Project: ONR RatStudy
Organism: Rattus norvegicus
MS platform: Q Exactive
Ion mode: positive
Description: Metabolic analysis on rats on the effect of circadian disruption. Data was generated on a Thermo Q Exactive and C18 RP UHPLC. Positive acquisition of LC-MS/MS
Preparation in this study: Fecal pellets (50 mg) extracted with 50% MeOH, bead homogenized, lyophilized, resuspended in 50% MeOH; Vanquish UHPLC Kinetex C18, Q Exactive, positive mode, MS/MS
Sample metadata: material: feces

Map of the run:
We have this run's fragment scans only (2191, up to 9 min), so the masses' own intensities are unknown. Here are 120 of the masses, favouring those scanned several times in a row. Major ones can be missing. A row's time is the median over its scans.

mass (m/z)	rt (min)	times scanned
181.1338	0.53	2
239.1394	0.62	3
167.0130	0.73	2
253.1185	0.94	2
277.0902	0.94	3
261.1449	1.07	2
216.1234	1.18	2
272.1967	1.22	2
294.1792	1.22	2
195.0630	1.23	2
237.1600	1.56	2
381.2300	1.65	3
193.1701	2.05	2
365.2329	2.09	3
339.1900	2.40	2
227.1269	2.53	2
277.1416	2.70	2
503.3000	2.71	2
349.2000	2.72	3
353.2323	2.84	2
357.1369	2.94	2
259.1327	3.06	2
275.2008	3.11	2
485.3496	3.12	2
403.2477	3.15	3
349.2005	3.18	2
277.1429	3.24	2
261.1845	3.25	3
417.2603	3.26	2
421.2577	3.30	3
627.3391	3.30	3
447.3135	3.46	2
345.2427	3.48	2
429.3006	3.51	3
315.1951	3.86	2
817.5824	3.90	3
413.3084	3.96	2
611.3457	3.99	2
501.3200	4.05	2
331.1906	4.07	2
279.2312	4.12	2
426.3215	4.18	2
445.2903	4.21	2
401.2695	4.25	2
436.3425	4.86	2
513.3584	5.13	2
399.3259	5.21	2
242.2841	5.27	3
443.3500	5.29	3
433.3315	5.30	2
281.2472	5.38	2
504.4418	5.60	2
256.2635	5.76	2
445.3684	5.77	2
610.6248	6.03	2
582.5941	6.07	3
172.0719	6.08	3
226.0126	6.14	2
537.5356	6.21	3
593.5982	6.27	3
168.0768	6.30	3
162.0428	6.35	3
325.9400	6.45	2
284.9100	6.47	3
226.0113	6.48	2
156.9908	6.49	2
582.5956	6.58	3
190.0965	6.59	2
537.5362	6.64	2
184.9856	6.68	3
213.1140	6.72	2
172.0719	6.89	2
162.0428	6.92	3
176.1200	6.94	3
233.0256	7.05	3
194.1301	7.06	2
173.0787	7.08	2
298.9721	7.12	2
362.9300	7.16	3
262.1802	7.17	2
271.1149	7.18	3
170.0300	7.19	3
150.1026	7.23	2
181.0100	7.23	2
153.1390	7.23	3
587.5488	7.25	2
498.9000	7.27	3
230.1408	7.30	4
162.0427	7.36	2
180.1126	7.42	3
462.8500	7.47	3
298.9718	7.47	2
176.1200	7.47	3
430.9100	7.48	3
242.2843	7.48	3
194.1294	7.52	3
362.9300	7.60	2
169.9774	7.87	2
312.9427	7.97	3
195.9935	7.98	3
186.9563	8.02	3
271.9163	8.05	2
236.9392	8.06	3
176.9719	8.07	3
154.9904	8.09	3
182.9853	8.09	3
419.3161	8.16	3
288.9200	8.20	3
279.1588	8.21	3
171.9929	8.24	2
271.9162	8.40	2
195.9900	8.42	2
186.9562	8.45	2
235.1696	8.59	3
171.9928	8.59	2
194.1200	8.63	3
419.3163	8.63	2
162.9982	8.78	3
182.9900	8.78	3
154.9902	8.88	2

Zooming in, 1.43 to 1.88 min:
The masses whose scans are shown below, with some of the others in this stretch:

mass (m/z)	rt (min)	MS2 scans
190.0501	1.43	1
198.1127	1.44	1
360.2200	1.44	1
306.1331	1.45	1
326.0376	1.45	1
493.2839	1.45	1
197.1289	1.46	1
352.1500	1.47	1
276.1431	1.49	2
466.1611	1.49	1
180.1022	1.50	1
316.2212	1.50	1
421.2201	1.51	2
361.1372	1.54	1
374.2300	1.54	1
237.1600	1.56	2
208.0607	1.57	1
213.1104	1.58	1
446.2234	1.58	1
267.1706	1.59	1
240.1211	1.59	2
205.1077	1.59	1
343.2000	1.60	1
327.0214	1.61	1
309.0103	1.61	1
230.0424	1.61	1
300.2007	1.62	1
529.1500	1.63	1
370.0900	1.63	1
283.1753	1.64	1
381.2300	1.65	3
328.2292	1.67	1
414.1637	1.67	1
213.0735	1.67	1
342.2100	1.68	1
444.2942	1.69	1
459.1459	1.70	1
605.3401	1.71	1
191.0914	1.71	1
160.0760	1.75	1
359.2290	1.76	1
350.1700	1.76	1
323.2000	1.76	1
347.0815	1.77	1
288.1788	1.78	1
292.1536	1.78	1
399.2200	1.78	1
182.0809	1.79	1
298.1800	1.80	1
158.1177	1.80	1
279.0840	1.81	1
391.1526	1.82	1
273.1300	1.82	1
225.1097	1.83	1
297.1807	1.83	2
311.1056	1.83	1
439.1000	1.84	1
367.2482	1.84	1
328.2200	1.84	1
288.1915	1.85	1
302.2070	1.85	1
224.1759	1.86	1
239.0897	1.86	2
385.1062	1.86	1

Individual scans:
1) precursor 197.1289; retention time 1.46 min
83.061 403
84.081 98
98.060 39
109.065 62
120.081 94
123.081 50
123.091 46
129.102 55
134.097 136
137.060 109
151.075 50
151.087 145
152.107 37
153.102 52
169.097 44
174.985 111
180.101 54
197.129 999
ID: Ion formula C10H17N2O2+; adduct and structure open. Confidence 0.91.
Peak assignments: 83.061 = C4H7N2+; 84.081 = C5H10N+; 98.060 = C5H8NO+ (C5H9NO lost); 109.065 = C7H9O+ (C3H8N2O lost); 120.081 = C8H10N+ (C2H7NO2 lost); 123.081 = C8H11O+ (C2H6N2O lost); 123.091 = C7H11N2+ (C3H6O2 lost); 129.102 = C6H13N2O+ (C4H4O lost); 134.097 = C9H12N+ (CH5NO2 lost); 137.060 = C8H9O2+ (C2H8N2 lost); 151.075 = C9H11O2+ (CH6N2 lost); 151.087 = C8H11N2O+ (C2H6O lost); 152.107 = C9H14NO+ (CH3NO lost); 153.102 = C8H13N2O+ (C2H4O lost); 169.097 = C8H13N2O2+ (C2H4 lost); 180.101 = C10H14NO2+ (NH3 lost); 197.129 = C10H17N2O2+ precursor

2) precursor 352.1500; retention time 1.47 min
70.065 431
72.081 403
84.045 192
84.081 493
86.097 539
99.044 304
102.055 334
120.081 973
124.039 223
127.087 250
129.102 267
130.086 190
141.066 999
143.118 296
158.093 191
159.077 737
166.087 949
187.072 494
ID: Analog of Glu-Val-Phe (CC(C)C(NC(=O)C(N)CCC(=O)O)C(=O)NC(Cc1ccccc1)C(=O)O); mass difference -42.0470, -C3H6. Formula C16H21N3O6, [M+H]+. The scaffold is a hypothesis.
Peak assignments: 70.065 = C4H8N+; 72.081 = C4H10N+; 84.045 = C4H6NO+; 84.081 = C5H10N+; 86.097 = C5H12N+; 102.055 = C4H8NO2+; 120.081 = C8H10N+; 124.039 = C6H6NO2+; 129.102 = C6H13N2O+; 141.066 = C6H9N2O2+; 143.118 = C7H15N2O+; 159.077 = C6H11N2O3+; 166.087 = C9H12NO2+; 187.072 = C7H11N2O4+

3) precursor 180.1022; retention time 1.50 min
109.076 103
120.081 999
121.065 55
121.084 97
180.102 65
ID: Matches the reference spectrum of Methyl l-phenylalaninate. Formula C10H13NO2, ion [M+H]+, structure COC(=O)C(N)Cc1ccccc1.
Peak assignments: 120.081 = C8H10N+ phenylalanine immonium; 121.065 = C8H9O+ (C2H5NO lost); 180.102 = C10H14NO2+ precursor

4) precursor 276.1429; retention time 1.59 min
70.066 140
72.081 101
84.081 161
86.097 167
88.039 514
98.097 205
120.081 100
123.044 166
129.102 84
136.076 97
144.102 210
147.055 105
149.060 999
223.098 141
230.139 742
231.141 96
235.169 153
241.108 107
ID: Ion formula probably C12H22NO6+. A better scan would help confirm this. Confidence 0.71.
Peak assignments: 70.066 = C4H8N+; 72.081 = C4H10N+; 84.081 = C5H10N+; 86.097 = C5H12N+; 88.039 = C3H6NO2+; 98.097 = C6H12N+; 120.081 = C8H10N+; 123.044 = C7H7O2+; 136.076 = C8H10NO+; 144.102 = C7H14NO2+; 149.060 = C9H9O2+; 223.098 = C12H15O4+ (2 H2O + NH3 lost); 230.139 = C11H20NO4+ (CH2O2 lost); 241.108 = C12H17O5+ (H2O + NH3 lost)

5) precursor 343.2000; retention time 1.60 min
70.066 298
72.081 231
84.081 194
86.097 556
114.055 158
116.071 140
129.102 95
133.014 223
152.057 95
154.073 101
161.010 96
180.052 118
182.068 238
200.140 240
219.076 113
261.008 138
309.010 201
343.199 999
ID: Ion formula probably C15H27N4O5+. A better scan would help confirm this. Confidence 0.72.
Structure candidates for C15H26N4O5 [M+H]+, most likely first: 0.07 Asn-Ile-Pro, CCC(C)C(NC(=O)C(N)CC(N)=O)C(=O)N1CCCC1C(=O)O; 0.04 Asn-Leu-Pro, CC(C)CC(NC(=O)C(N)CC(N)=O)C(=O)N1CCCC1C(=O)O; 0.89 none of these
Peak assignments: 70.066 = C4H8N+; 72.081 = C4H10N+; 84.081 = C5H10N+; 86.097 = C5H12N+; 114.055 = C5H8NO2+; 116.071 = C5H10NO2+; 129.102 = C6H13N2O+; 180.052 = C8H8N2O3+•; 182.068 = C8H10N2O3+•; 200.140 = C9H18N3O2+; 343.199 = C15H27N4O5+ precursor

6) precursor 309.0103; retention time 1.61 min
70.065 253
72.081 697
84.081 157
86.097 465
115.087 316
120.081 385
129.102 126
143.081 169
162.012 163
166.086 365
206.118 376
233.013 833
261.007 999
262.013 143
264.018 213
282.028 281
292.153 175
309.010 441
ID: Mass differences fit CH4S to 261.007. Low-mass fragments fit 86.097 C5H12N+, 84.081 C5H10N+, 72.081 C4H10N+, 70.065 C4H8N+. Possible markers: 86.097 (leucine or isoleucine immonium), 84.081 (lysine or pipecolate immonium), 70.065 (proline immonium). No confident formula. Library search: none.

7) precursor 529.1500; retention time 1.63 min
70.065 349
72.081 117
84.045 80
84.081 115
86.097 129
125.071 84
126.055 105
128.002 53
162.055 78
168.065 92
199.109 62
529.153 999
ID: Ion formula probably C24H29N6O2S3+. A better scan would help confirm this. Confidence 0.67.
Structure candidates for C24H28N6O2S3 [M+H]+, most likely first: 0.34 CN1CCN(c2ccc(S(=O)(=O)c3ccc(N4CCN(C)CC4)c(N=C=S)c3)cc2N=C=S)CC1; 0.66 none of these
Peak assignments: 70.065 = C4H8N+; 72.081 = C4H10N+; 84.045 = C4H6NO+; 84.081 = C5H10N+; 86.097 = C5H12N+; 125.071 = C6H9N2O+; 126.055 = C6H8NO2+; 162.055 = C9H8NO2+; 168.065 = C6H8N4O2+•; 199.109 = C12H13N3+•; 529.153 = C24H29N6O2S3+ precursor

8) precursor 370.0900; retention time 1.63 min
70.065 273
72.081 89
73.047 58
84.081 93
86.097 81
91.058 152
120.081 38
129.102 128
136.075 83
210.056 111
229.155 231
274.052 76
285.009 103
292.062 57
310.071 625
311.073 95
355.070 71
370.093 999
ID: Low-mass fragments fit 120.081 C8H10N+, 86.097 C5H12N+, 84.081 C5H10N+, 72.081 C4H10N+, 70.065 C4H8N+. Possible markers: 70.065 (proline immonium). No confident formula. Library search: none.

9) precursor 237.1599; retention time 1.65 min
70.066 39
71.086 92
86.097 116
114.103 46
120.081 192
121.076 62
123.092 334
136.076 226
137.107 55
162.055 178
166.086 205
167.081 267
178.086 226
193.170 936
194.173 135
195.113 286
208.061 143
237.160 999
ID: Ion formula C13H21N2O2+; adduct and structure open. A better scan would help confirm this. Confidence 0.91.
Peak assignments: 70.066 = C4H8N+; 71.086 = C5H11+; 86.097 = C5H12N+; 120.081 = C8H10N+; 121.076 = C7H9N2+; 123.092 = C7H11N2+; 136.076 = C8H10NO+; 137.107 = C8H13N2+; 166.086 = C9H12NO2+ (C4H9N lost); 167.081 = C8H11N2O2+ (C5H10 lost); 178.086 = C10H12NO2+ (C3H9N lost); 193.170 = C12H21N2+ (CO2 lost); 195.113 = C10H15N2O2+ (C3H6 lost); 237.160 = C13H21N2O2+ precursor

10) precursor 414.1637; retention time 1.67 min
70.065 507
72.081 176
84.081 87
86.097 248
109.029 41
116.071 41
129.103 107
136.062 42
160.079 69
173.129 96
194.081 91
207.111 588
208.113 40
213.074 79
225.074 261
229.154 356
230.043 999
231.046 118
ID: Low-mass fragments fit 129.103 C6H13N2O+, 86.097 C5H12N+, 84.081 C5H10N+, 72.081 C4H10N+, 70.065 C4H8N+. Possible markers: 86.097 (leucine or isoleucine immonium), 70.065 (proline immonium). No confident formula. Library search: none.

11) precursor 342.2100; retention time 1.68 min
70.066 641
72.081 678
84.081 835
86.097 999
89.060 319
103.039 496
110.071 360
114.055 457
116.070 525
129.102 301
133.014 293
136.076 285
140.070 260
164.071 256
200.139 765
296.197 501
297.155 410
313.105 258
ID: Low-mass fragments fit 136.076 C8H10NO+, 116.070 C5H10NO2+, 114.055 C5H8NO2+, 103.039 C4H7O3+, 89.060 C4H9O2+, 86.097 C5H12N+, 84.081 C5H10N+, 72.081 C4H10N+, 70.066 C4H8N+. Possible markers: 136.076 (tyrosine immonium), 89.060 (polyethylene glycol unit), 86.097 (leucine or isoleucine immonium). No confident formula. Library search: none.

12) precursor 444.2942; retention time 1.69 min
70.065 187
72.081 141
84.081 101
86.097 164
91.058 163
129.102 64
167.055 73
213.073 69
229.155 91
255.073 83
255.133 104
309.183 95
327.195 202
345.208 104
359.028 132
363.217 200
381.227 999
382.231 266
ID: Low-mass fragments fit 86.097 C5H12N+, 84.081 C5H10N+, 72.081 C4H10N+, 70.065 C4H8N+. Possible markers: 86.097 (leucine or isoleucine immonium), 70.065 (proline immonium). No confident formula. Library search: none.

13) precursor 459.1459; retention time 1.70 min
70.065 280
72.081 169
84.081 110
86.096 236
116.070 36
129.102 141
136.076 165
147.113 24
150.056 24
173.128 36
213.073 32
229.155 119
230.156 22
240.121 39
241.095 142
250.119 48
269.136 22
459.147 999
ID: Low-mass fragments fit 147.113 C6H15N2O2+, 116.070 C5H10NO2+, 86.096 C5H12N+, 84.081 C5H10N+, 72.081 C4H10N+, 70.065 C4H8N+. Possible markers: 86.096 (leucine or isoleucine immonium), 84.081 (lysine or pipecolate immonium), 70.065 (proline immonium). Ranked ion formulas (unconfirmed): C15H27N2O14+ 0.24. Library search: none.

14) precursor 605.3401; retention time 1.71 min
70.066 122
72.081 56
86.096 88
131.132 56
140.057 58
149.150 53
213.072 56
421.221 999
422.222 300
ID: Low-mass fragments fit 86.096 C5H12N+, 72.081 C4H10N+, 70.066 C4H8N+. No confident formula. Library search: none.

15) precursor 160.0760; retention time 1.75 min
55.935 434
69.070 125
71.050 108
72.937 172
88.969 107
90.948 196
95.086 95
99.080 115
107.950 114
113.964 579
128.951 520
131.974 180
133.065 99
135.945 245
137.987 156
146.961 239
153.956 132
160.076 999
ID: Ion formula probably C10H10NO+. Some main peaks are unassigned, so the spectrum may be mixed.

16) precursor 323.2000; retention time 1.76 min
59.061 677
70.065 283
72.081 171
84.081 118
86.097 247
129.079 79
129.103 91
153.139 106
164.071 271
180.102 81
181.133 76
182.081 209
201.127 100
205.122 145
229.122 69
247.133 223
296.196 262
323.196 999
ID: Low-mass fragments fit 153.139 C9H17N2+, 129.103 C6H13N2O+, 86.097 C5H12N+, 84.081 C5H10N+, 72.081 C4H10N+, 70.065 C4H8N+, 59.061 C2H7N2+. Possible markers: 86.097 (leucine or isoleucine immonium), 84.081 (lysine or pipecolate immonium), 70.065 (proline immonium). No confident formula. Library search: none.

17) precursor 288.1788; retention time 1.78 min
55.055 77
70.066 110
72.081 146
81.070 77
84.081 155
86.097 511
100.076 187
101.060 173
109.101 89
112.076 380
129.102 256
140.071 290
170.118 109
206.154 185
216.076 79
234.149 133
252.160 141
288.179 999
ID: Ion formula probably C14H26NO5+. A better scan would help confirm this. Confidence 0.81.
Peak assignments: 55.055 = C4H7+; 70.066 = C4H8N+; 72.081 = C4H10N+; 81.070 = C6H9+; 84.081 = C5H10N+; 86.097 = C5H12N+; 100.076 = C5H10NO+; 101.060 = C5H9O2+; 109.101 = C8H13+; 112.076 = C6H10NO+; 140.071 = C7H10NO2+; 170.118 = C9H16NO2+; 206.154 = C13H20NO+; 234.149 = C14H20NO2+ (3 H2O lost); 252.160 = C14H22NO3+ (2 H2O lost); 288.179 = C14H26NO5+ precursor

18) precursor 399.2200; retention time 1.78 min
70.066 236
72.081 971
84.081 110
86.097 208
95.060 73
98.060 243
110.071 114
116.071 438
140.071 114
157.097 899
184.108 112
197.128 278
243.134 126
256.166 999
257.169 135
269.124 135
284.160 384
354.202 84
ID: Low-mass fragments fit 116.071 C5H10NO2+, 95.060 C5H7N2+, 86.097 C5H12N+, 84.081 C5H10N+, 72.081 C4H10N+, 70.066 C4H8N+. Possible markers: 86.097 (leucine or isoleucine immonium), 70.066 (proline immonium). No confident formula. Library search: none.

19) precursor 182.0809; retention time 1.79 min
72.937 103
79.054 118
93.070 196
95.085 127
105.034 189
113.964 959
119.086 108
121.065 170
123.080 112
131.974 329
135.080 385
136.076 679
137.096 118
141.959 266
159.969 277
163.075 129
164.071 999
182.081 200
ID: Ion C9H12NO3+, likely [M+H]+ of C9H11NO3; structure open.

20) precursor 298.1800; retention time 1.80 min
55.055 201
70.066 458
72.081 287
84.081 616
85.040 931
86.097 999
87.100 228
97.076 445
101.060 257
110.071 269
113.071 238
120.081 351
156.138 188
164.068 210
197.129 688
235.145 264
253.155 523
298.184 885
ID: Ion formula probably C19H24NO2+.

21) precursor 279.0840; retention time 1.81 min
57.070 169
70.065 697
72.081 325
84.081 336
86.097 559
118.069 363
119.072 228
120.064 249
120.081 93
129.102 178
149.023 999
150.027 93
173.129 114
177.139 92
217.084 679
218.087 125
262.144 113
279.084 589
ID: Low-mass fragments fit 120.081 C8H10N+, 86.097 C5H12N+, 84.081 C5H10N+, 72.081 C4H10N+, 70.065 C4H8N+, 57.070 C4H9+. Possible markers: 86.097 (leucine or isoleucine immonium), 84.081 (lysine or pipecolate immonium), 70.065 (proline immonium). Ranked ion formulas (unconfirmed): C10H19N2O3S2+ 0.11. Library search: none.

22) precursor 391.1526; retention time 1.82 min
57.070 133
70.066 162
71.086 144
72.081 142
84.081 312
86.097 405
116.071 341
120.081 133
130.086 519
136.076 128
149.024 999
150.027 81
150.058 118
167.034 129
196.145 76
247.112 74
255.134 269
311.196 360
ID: Mass differences fit SO3 to 311.196. Low-mass fragments fit 120.081 C8H10N+, 116.071 C5H10NO2+, 86.097 C5H12N+, 84.081 C5H10N+, 72.081 C4H10N+, 71.086 C5H11+, 70.066 C4H8N+, 57.070 C4H9+. Possible markers: 86.097 (leucine or isoleucine immonium), 84.081 (lysine or pipecolate immonium), 70.066 (proline immonium). Ranked ion formulas (unconfirmed): C16H27N2O7S+ 0.11. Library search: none.

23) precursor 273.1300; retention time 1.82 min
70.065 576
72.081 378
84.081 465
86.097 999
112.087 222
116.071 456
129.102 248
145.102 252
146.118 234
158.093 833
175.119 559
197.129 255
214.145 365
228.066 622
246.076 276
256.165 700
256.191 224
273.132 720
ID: Low-mass fragments fit 145.102 C11H13+, 72.081 C4H10N+, 70.065 C4H8N+. Possible markers: 70.065 (proline immonium). No confident formula. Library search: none.

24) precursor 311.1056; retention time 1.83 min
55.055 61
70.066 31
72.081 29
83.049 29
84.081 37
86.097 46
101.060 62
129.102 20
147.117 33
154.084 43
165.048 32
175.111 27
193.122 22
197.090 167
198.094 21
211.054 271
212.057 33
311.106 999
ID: Mass differences fit C6H10O4 to 165.048. Low-mass fragments fit 147.117 C11H15+, 86.097 C5H12N+, 84.081 C5H10N+, 72.081 C4H10N+, 70.066 C4H8N+, 55.055 C4H7+. Possible markers: 86.097 (leucine or isoleucine immonium). No confident formula. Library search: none.

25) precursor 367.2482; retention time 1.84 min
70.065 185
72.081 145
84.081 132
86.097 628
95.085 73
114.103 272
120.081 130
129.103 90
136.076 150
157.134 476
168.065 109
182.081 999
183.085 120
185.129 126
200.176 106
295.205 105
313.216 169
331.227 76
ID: Mass differences fit 3 H2O to 313.216. Low-mass fragments fit 129.103 C6H13N2O+, 120.081 C8H10N+, 95.085 C7H11+, 86.097 C5H12N+, 84.081 C5H10N+, 72.081 C4H10N+, 70.065 C4H8N+. Possible markers: 86.097 (leucine or isoleucine immonium), 70.065 (proline immonium). No confident formula. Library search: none.

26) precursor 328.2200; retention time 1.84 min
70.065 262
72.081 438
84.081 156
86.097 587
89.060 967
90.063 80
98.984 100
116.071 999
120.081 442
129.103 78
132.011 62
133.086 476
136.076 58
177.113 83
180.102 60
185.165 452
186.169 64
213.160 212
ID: Low-mass fragments fit 129.103 C6H13N2O+, 120.081 C8H10N+, 116.071 C5H10NO2+, 89.060 C4H9O2+, 86.097 C5H12N+, 84.081 C5H10N+, 72.081 C4H10N+, 70.065 C4H8N+. Possible markers: 120.081 (phenylalanine immonium), 89.060 (polyethylene glycol unit), 86.097 (leucine or isoleucine immonium). No confident formula. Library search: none.

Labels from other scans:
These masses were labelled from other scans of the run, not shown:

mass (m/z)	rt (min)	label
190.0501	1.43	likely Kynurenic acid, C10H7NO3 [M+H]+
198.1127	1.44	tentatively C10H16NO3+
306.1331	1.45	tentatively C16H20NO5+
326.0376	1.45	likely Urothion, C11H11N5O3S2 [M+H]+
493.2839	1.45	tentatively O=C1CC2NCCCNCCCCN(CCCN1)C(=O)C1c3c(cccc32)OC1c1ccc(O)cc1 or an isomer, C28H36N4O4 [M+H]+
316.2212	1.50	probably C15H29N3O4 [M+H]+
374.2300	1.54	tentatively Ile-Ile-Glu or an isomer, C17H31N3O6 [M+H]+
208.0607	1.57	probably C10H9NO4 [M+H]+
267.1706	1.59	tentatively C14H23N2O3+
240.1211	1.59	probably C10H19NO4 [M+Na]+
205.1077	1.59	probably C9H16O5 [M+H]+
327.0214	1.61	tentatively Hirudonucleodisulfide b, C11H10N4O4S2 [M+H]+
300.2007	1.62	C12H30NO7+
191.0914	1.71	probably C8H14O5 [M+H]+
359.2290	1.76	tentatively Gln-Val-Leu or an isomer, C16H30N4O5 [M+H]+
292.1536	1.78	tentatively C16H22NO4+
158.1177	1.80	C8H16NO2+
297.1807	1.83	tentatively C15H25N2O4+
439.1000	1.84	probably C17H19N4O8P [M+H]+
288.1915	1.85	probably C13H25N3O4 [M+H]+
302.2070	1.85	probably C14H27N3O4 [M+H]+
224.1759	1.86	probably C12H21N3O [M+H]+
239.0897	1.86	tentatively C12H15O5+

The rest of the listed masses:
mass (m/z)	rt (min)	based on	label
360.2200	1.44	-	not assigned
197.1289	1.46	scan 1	C10H17N2O2+
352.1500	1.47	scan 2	probably C16H21N3O6 [M+H]+
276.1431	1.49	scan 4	tentatively C12H22NO6+
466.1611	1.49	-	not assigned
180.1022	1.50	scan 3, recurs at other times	putatively Methyl l-phenylalaninate, C10H13NO2 [M+H]+ (perhaps background, or a peak's tail)
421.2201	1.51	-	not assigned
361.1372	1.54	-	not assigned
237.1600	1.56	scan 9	probably C13H21N2O2+
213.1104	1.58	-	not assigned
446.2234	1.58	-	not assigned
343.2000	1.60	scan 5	tentatively C15H27N4O5+
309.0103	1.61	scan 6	not assigned
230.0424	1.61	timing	probably [M+Na]+ of the molecule that gives 208.0607 (C10H9NO4)
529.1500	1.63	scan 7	tentatively C24H29N6O2S3+
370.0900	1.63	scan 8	not assigned
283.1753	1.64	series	likely an ethoxylated polymer, in a series with steps of C2H4O
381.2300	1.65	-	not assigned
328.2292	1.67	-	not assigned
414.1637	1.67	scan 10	not assigned
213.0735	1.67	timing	probably [M+Na]+ of the molecule that gives 191.0914 (C8H14O5)
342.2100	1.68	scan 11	not assigned
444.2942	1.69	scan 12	not assigned
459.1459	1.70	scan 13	not assigned
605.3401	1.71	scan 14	not assigned
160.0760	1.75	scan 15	tentatively C10H10NO+ (the spectrum may be mixed)
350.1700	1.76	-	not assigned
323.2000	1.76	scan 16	not assigned
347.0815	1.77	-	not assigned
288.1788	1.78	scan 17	tentatively C14H26NO5+
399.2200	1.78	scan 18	not assigned
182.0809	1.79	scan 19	probably C9H11NO3 [M+H]+
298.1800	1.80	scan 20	tentatively C19H24NO2+
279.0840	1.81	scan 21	not assigned
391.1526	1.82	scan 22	not assigned
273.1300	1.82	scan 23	not assigned
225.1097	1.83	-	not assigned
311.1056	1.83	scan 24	not assigned
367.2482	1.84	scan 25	not assigned
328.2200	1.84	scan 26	not assigned
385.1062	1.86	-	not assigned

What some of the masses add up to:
- At 1.57 min, 2 masses probably come from one molecule, C10H9NO4: 208.0607 [M+H]+ and 230.0424 [M+Na]+.
- At 1.71 min, 2 masses probably come from one molecule, C8H14O5: 191.0914 [M+H]+ and 213.0735 [M+Na]+.